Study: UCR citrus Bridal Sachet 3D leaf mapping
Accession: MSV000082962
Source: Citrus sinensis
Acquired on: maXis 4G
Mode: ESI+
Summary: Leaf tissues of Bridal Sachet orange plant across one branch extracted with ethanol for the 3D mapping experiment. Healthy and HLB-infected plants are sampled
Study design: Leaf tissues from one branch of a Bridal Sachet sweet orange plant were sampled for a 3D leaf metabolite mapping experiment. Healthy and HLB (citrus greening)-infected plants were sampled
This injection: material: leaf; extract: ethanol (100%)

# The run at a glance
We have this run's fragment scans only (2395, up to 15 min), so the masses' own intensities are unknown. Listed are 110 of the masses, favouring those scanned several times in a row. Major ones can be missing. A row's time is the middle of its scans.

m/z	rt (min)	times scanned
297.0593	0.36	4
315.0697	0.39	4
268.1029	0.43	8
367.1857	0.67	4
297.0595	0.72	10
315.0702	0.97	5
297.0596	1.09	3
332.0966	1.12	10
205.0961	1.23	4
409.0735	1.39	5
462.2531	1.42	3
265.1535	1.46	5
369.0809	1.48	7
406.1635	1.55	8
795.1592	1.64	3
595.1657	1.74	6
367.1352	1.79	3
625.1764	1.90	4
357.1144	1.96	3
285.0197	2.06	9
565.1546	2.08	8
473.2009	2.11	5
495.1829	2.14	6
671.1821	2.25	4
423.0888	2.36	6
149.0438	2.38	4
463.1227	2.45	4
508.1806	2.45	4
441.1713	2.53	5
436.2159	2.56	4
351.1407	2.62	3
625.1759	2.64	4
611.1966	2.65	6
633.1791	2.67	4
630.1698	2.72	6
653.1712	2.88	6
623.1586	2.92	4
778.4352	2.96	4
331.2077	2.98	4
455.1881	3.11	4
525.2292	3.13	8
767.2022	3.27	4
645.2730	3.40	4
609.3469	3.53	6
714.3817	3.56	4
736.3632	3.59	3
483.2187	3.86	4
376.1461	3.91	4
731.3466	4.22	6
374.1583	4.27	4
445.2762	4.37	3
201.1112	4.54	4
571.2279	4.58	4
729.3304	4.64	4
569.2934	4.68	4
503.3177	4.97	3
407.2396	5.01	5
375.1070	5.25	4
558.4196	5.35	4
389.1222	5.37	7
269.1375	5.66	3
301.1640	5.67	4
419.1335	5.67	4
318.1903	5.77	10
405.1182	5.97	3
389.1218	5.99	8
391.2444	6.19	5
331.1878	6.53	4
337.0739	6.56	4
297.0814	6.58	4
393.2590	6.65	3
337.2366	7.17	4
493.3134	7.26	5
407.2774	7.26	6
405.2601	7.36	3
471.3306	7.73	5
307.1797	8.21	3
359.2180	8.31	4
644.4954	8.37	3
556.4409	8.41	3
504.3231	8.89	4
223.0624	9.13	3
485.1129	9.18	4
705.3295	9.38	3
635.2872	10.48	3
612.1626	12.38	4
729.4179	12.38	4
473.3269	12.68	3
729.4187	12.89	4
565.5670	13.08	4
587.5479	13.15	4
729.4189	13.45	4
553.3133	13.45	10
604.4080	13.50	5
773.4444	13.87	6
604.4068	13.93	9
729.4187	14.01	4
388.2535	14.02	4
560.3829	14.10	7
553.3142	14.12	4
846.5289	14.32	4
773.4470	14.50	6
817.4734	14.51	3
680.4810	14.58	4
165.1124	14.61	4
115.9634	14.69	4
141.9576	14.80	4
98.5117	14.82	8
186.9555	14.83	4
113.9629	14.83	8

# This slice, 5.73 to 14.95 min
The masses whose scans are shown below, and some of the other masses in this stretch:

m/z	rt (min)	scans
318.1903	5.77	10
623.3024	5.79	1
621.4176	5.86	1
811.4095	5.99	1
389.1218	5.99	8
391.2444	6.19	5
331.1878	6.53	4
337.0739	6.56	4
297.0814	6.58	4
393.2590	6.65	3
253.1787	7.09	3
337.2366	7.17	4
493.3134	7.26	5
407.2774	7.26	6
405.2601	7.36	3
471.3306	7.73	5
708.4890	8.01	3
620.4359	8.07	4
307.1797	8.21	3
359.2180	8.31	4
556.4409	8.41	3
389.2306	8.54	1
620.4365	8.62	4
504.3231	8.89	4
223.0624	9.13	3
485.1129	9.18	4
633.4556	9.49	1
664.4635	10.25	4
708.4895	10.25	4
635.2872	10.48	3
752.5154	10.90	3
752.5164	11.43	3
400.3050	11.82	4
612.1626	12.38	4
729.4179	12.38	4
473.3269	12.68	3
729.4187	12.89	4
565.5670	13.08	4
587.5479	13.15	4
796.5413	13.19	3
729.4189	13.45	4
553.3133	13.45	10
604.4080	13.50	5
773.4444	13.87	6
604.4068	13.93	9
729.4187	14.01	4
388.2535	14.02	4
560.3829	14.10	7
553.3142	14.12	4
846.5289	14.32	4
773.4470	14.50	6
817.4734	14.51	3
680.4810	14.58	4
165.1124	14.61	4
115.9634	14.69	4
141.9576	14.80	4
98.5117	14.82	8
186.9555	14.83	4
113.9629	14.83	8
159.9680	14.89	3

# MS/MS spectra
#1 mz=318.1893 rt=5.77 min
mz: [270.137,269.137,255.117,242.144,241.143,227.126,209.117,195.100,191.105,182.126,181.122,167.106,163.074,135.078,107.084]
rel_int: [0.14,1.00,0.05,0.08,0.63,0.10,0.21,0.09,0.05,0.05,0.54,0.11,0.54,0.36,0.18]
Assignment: Ion C15H28NO6+, likely [M+NH4]+ of C15H24O6; structure open. Estimated probability 0.95.
Annotated peaks: 107.084 C8H11+; 163.074 C10H11O2+; 167.106 C10H15O2+ loss of C5H13NO4; 181.122 C11H17O2+ loss of C4H11NO4; 191.105 C12H15O2+; 209.117 C12H17O3+; 227.126 C12H19O4+ loss of C3H9NO2; 241.143 C13H21O4+ loss of C2H7NO2; 269.137 C14H21O5+

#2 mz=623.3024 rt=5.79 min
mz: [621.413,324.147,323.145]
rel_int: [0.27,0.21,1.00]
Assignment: Appears at about the same time as scan 1, and the two masses fit one molecule, C15H24O6, as [M+NH4]+ there and [2M+Na]+ here. That would make the ion C30H48NaO12+.

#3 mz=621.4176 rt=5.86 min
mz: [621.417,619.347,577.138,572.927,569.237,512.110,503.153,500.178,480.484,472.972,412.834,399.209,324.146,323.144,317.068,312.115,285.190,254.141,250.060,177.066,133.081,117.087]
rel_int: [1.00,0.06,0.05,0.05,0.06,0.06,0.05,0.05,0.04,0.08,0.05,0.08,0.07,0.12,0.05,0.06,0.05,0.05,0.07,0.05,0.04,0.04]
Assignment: Best ion formula, uncertain: C30H62NaO11+. Another ion of the same compound would help confirm this.

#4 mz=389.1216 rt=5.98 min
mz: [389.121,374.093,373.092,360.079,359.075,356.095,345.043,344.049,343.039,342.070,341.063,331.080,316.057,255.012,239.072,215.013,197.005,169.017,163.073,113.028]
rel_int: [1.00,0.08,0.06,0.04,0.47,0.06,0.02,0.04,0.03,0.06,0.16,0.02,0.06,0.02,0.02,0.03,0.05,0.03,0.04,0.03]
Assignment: Tentative: 5-Demethylnobiletin (C20H20O8, [M+H]+), COc1ccc(-c2cc(=O)c3c(O)c(OC)c(OC)c(OC)c3o2)cc1OC, or a close isomer.
Annotated peaks: 163.073 C10H11O2+; 331.080 C17H15O7+ loss of C3H6O; 341.063 C18H13O7+; 359.075 C18H15O8+ loss of C2H6; 373.092 C19H17O8+ loss of CH4; 389.121 precursor

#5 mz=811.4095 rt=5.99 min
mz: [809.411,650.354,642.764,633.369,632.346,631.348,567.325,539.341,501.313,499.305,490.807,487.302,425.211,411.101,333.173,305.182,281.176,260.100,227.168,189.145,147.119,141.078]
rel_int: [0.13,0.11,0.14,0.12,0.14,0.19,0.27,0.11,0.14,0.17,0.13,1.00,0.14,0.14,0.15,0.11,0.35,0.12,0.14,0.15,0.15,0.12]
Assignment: Neutral losses: C6H12O6 to 631.348, C12H20O10 to 487.302.

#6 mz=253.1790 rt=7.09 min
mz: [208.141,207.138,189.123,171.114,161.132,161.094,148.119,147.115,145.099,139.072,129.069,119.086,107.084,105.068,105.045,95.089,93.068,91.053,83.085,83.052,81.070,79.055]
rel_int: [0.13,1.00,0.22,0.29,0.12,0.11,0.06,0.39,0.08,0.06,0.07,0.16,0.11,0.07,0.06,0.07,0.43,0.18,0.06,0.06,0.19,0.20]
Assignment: Composition C15H25O3+; not identified further. Estimated probability 1.00.
Annotated peaks: 79.055 C6H7+ loss of C9H18O3; 81.070 C6H9+ loss of C9H16O3; 83.085 C6H11+ loss of C9H14O3; 91.053 C7H7+ loss of C8H18O3; 105.068 C8H9+ loss of C7H16O3; 107.084 C8H11+ loss of C7H14O3; 119.086 C9H11+ loss of C6H14O3; 129.069 C10H9+; 147.115 C11H15+ loss of C4H10O3; 161.132 C12H17+ loss of C3H8O3; 207.138 C13H19O2+ loss of C2H6O

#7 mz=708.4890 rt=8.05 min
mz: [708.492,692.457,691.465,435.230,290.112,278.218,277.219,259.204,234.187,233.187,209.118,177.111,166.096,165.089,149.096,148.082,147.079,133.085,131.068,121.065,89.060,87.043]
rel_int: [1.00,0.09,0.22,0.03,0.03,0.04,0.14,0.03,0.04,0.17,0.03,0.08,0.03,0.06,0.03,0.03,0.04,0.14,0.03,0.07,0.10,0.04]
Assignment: Composition C36H70NO12+; not identified further. Estimated probability 0.98.
Annotated peaks: 87.043 C4H7O2+; 89.060 C4H9O2+; 121.065 C8H9O+; 133.085 C6H13O3+; 147.079 C10H11O+; 149.096 C10H13O+; 165.089 C10H13O2+; 177.111 C8H17O4+; 233.187 C16H25O+; 259.204 C18H27O+; 691.465 C36H67O12+ loss of NH3; 692.457 C35H66NO12+ loss of CH4; 708.492 precursor

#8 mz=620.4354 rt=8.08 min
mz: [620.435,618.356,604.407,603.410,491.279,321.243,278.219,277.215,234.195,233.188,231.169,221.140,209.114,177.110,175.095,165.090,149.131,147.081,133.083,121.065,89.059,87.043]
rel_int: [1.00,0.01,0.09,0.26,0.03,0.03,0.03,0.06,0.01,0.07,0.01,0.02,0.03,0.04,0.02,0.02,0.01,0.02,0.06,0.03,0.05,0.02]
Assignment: Composition C32H62NO10+; not identified further. Estimated probability 0.99. Class: Benzene and substituted derivatives.
Annotated peaks: 87.043 C4H7O2+; 89.059 C4H9O2+; 121.065 C8H9O+; 147.081 C10H11O+; 149.131 C11H17+; 165.090 C10H13O2+; 175.095 C8H15O4+; 177.110 C8H17O4+; 233.188 C16H25O+; 277.215 C18H29O2+; 321.243 C20H33O3+; 491.279 C24H43O10+ loss of C8H19N; 603.410 C32H59O10+ loss of NH3; 604.407 C31H58NO10+ loss of CH4; 620.435 precursor

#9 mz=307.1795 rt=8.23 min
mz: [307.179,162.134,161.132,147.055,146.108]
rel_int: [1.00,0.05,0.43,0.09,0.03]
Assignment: Putatively Fenazaquin (C20H22N2O, [M+H]+): CC(C)(C)c1ccc(CCOc2ncnc3ccccc23)cc1.
Annotated peaks: 147.055 C8H7N2O+ (piece *Oc1ncnc2ccccc12); 161.132 C12H17+ (piece *CCc1ccc(C(C)(C)C)cc1); 307.179 precursor

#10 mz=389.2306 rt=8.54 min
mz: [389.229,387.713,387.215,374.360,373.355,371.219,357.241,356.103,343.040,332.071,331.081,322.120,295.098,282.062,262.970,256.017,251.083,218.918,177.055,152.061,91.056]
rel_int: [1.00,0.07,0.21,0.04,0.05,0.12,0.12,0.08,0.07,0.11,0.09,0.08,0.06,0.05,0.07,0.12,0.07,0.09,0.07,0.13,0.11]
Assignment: Neutral losses: H2O to 371.219. Candidate ion formulas, none certain: C23H33O5+, score 0.36.

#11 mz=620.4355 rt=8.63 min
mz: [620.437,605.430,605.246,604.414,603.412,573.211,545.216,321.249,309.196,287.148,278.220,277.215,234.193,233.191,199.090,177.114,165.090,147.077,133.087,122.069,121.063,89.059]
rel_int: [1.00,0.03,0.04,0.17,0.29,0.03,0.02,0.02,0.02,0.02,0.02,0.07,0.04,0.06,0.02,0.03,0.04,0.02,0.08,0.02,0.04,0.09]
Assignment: Composition C32H62NO10+; not identified further. Estimated probability 0.99. Class: Benzene and substituted derivatives.
Annotated peaks: 89.059 C4H9O2+; 121.063 C8H9O+; 165.090 C10H13O2+; 233.191 C16H25O+; 277.215 C18H29O2+; 287.148 C14H23O6+; 603.412 C32H59O10+ loss of NH3; 620.437 precursor

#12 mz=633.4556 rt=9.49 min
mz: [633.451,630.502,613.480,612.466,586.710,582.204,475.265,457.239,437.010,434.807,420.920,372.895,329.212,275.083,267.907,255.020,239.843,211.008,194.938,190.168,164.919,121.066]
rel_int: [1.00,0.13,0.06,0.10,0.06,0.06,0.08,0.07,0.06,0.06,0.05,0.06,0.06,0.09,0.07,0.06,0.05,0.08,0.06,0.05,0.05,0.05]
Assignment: Best ion formula, uncertain: C32H66NaO10+. Another ion of the same compound would help confirm this.

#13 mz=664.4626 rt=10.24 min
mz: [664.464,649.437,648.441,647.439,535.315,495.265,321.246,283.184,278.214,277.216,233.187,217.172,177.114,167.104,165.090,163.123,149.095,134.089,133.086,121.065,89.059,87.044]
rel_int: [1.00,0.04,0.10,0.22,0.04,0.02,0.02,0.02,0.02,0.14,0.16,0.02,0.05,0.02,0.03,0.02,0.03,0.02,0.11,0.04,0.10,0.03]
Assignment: Composition C34H66NO11+; not identified further. Estimated probability 0.99.
Annotated peaks: 87.044 C4H7O2+; 89.059 C4H9O2+; 121.065 C8H9O+; 133.086 C6H13O3+; 149.095 C10H13O+; 165.090 C10H13O2+; 233.187 C16H25O+; 277.216 C18H29O2+; 647.439 C34H63O11+ loss of NH3; 664.464 precursor

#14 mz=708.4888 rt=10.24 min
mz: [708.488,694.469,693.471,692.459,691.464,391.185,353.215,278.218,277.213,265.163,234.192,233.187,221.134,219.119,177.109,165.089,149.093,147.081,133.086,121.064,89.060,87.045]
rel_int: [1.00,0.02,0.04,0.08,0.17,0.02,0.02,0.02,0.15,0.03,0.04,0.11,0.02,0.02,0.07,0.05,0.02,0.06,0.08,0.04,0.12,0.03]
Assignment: Composition C36H70NO12+; not identified further. Estimated probability 0.98.
Annotated peaks: 87.045 C4H7O2+; 89.060 C4H9O2+; 121.064 C8H9O+; 133.086 C6H13O3+; 147.081 C10H11O+; 165.089 C10H13O2+; 221.134 C17H17+; 265.163 C12H25O6+; 277.213 C18H29O2+; 353.215 C16H33O8+; 691.464 C36H67O12+ loss of NH3; 692.459 C35H66NO12+ loss of CH4; 694.469 C35H68NO12+ loss of CH2; 708.488 precursor

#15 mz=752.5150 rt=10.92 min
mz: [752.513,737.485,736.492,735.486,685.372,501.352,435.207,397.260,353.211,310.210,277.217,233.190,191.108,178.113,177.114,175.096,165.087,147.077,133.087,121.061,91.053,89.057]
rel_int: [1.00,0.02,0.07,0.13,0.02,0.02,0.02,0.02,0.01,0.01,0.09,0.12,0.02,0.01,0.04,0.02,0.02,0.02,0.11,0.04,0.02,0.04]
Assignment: Composition C38H74NO13+; not identified further. Estimated probability 0.99.
Annotated peaks: 91.053 C7H7+; 133.087 C6H13O3+; 175.096 C8H15O4+; 233.190 C16H25O+; 277.217 C18H29O2+; 353.211 C23H29O3+; 435.207 C16H35O13+; 735.486 C38H71O13+ loss of NH3; 752.513 precursor

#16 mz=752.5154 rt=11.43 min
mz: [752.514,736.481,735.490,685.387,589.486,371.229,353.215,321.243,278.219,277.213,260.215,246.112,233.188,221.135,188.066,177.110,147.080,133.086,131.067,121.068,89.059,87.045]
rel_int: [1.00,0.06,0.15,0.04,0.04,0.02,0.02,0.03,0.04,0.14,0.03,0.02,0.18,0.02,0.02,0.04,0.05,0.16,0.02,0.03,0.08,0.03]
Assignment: Composition C38H74NO13+; not identified further. Estimated probability 0.99.
Annotated peaks: 87.045 C4H7O2+; 89.059 C4H9O2+; 133.086 C6H13O3+; 147.080 C10H11O+; 177.110 C8H17O4+; 233.188 C16H25O+; 246.112 C14H16NO3+; 277.213 C18H29O2+; 321.243 C20H33O3+; 353.215 C16H33O8+; 735.490 C38H71O13+ loss of NH3; 736.481 C37H70NO13+ loss of CH4; 752.514 precursor

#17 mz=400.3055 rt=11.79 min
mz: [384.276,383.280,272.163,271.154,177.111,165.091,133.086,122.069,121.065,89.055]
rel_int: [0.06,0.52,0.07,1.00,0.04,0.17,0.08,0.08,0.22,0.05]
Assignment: Composition C22H42NO5+; not identified further. Estimated probability 0.96. Class: Benzene and substituted derivatives.
Annotated peaks: 121.065 C8H9O+; 165.091 C10H13O2+; 271.154 C14H23O5+ loss of C8H19N; 383.280 C22H39O5+ loss of NH3; 384.276 C21H38NO5+ loss of CH4

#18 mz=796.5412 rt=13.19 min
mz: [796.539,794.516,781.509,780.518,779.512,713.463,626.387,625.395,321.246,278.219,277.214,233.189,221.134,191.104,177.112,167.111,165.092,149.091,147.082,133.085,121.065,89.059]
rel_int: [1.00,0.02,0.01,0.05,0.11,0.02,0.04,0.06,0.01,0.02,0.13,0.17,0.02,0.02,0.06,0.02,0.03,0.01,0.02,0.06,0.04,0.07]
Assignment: Composition C40H78NO14+; not identified further. Estimated probability 0.96.
Annotated peaks: 89.059 C4H9O2+; 121.065 C8H9O+; 133.085 C6H13O3+; 165.092 C10H13O2+; 177.112 C8H17O4+; 191.104 C12H15O2+; 233.189 C16H25O+; 277.214 C18H29O2+; 713.463 C35H69O14+ loss of C5H9N; 779.512 C40H75O14+ loss of NH3; 796.539 precursor

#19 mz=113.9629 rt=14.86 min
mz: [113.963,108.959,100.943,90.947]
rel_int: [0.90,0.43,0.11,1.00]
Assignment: Likely inorganic or metal-containing ion. Estimated probability 0.80.

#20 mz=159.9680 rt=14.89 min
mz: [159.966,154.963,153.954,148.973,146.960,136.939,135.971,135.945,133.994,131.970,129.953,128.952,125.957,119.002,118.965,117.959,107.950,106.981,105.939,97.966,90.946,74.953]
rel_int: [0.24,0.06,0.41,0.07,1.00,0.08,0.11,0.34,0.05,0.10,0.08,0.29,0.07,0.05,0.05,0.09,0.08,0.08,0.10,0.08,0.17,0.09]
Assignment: Likely inorganic or metal-containing ion. A better scan would help confirm this. Estimated probability 0.78.

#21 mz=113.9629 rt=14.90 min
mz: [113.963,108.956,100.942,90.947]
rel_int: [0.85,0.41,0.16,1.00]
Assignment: Likely inorganic or metal-containing ion. Estimated probability 0.80.

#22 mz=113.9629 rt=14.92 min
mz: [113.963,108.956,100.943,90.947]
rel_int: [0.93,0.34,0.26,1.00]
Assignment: Likely inorganic or metal-containing ion. Estimated probability 0.80.

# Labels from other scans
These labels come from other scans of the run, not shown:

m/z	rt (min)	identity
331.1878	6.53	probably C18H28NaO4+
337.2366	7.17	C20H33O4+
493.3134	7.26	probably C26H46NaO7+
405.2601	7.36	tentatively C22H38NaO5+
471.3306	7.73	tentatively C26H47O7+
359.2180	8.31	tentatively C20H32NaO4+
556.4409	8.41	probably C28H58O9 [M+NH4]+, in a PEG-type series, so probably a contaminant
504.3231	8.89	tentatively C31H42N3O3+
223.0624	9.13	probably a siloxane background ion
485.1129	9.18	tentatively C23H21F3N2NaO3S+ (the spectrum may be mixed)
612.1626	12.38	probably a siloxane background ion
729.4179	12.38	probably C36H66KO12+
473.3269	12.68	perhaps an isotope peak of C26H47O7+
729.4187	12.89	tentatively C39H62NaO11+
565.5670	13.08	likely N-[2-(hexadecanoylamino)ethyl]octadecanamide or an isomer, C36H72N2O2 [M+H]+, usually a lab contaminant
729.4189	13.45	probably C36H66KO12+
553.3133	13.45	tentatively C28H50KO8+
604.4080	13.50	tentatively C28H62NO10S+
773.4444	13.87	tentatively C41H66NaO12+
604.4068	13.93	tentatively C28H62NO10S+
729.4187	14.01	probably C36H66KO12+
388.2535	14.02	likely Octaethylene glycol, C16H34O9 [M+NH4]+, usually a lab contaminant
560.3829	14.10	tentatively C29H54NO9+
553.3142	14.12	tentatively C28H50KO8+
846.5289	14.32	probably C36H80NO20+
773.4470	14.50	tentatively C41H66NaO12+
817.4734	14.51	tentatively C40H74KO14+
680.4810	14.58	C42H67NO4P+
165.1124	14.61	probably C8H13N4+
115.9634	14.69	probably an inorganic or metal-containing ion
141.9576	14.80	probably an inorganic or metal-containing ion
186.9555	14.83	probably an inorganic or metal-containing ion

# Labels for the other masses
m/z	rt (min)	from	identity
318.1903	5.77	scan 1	probably C15H24O6 [M+NH4]+
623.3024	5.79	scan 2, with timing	probably [2M+Na]+ of the molecule that gives 318.1903 (C15H24O6)
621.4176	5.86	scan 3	tentatively C30H62NaO11+
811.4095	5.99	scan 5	unlabelled
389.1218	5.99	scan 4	tentatively 5-Demethylnobiletin or an isomer, C20H20O8 [M+H]+
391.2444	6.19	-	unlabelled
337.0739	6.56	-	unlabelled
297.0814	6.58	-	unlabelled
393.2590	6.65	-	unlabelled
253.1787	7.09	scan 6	C15H25O3+
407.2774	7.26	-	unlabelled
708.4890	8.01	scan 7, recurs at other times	C36H70NO12+ (perhaps background, or a peak's tail)
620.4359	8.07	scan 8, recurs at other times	C32H62NO10+ (perhaps background, or a peak's tail)
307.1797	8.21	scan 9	putatively Fenazaquin, C20H22N2O [M+H]+
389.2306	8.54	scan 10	unlabelled
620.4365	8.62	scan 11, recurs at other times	C32H62NO10+ (perhaps background, or a peak's tail)
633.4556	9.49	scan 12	tentatively C32H66NaO10+
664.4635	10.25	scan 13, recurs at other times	C34H66NO11+ (perhaps background, or a peak's tail)
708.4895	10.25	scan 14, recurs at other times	C36H70NO12+ (perhaps background, or a peak's tail)
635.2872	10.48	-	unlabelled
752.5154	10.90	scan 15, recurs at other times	C38H74NO13+ (perhaps background, or a peak's tail)
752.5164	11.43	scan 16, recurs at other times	C38H74NO13+ (perhaps background, or a peak's tail)
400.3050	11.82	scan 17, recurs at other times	C22H42NO5+ (perhaps background, or a peak's tail)
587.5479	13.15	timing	probably [M+Na]+ of the molecule that gives 565.5670 (likely N-[2-(hexadecanoylamino)ethyl]octadecanamide or an isomer), usually a lab contaminant
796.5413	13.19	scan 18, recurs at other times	C40H78NO14+ (perhaps background, or a peak's tail)
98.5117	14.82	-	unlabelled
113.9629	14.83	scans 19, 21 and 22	probably an inorganic or metal-containing ion
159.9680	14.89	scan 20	probably an inorganic or metal-containing ion

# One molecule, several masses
- At 5.77 min, 2 masses probably come from one molecule, C15H24O6: 318.1903 [M+NH4]+ and 623.3024 [2M+Na]+.
- At 13.08 min, 2 masses probably come from one molecule, likely N-[2-(hexadecanoylamino)ethyl]octadecanamide or an isomer (C36H72N2O2), usually a lab contaminant: 565.5670 [M+H]+ and 587.5479 [M+Na]+.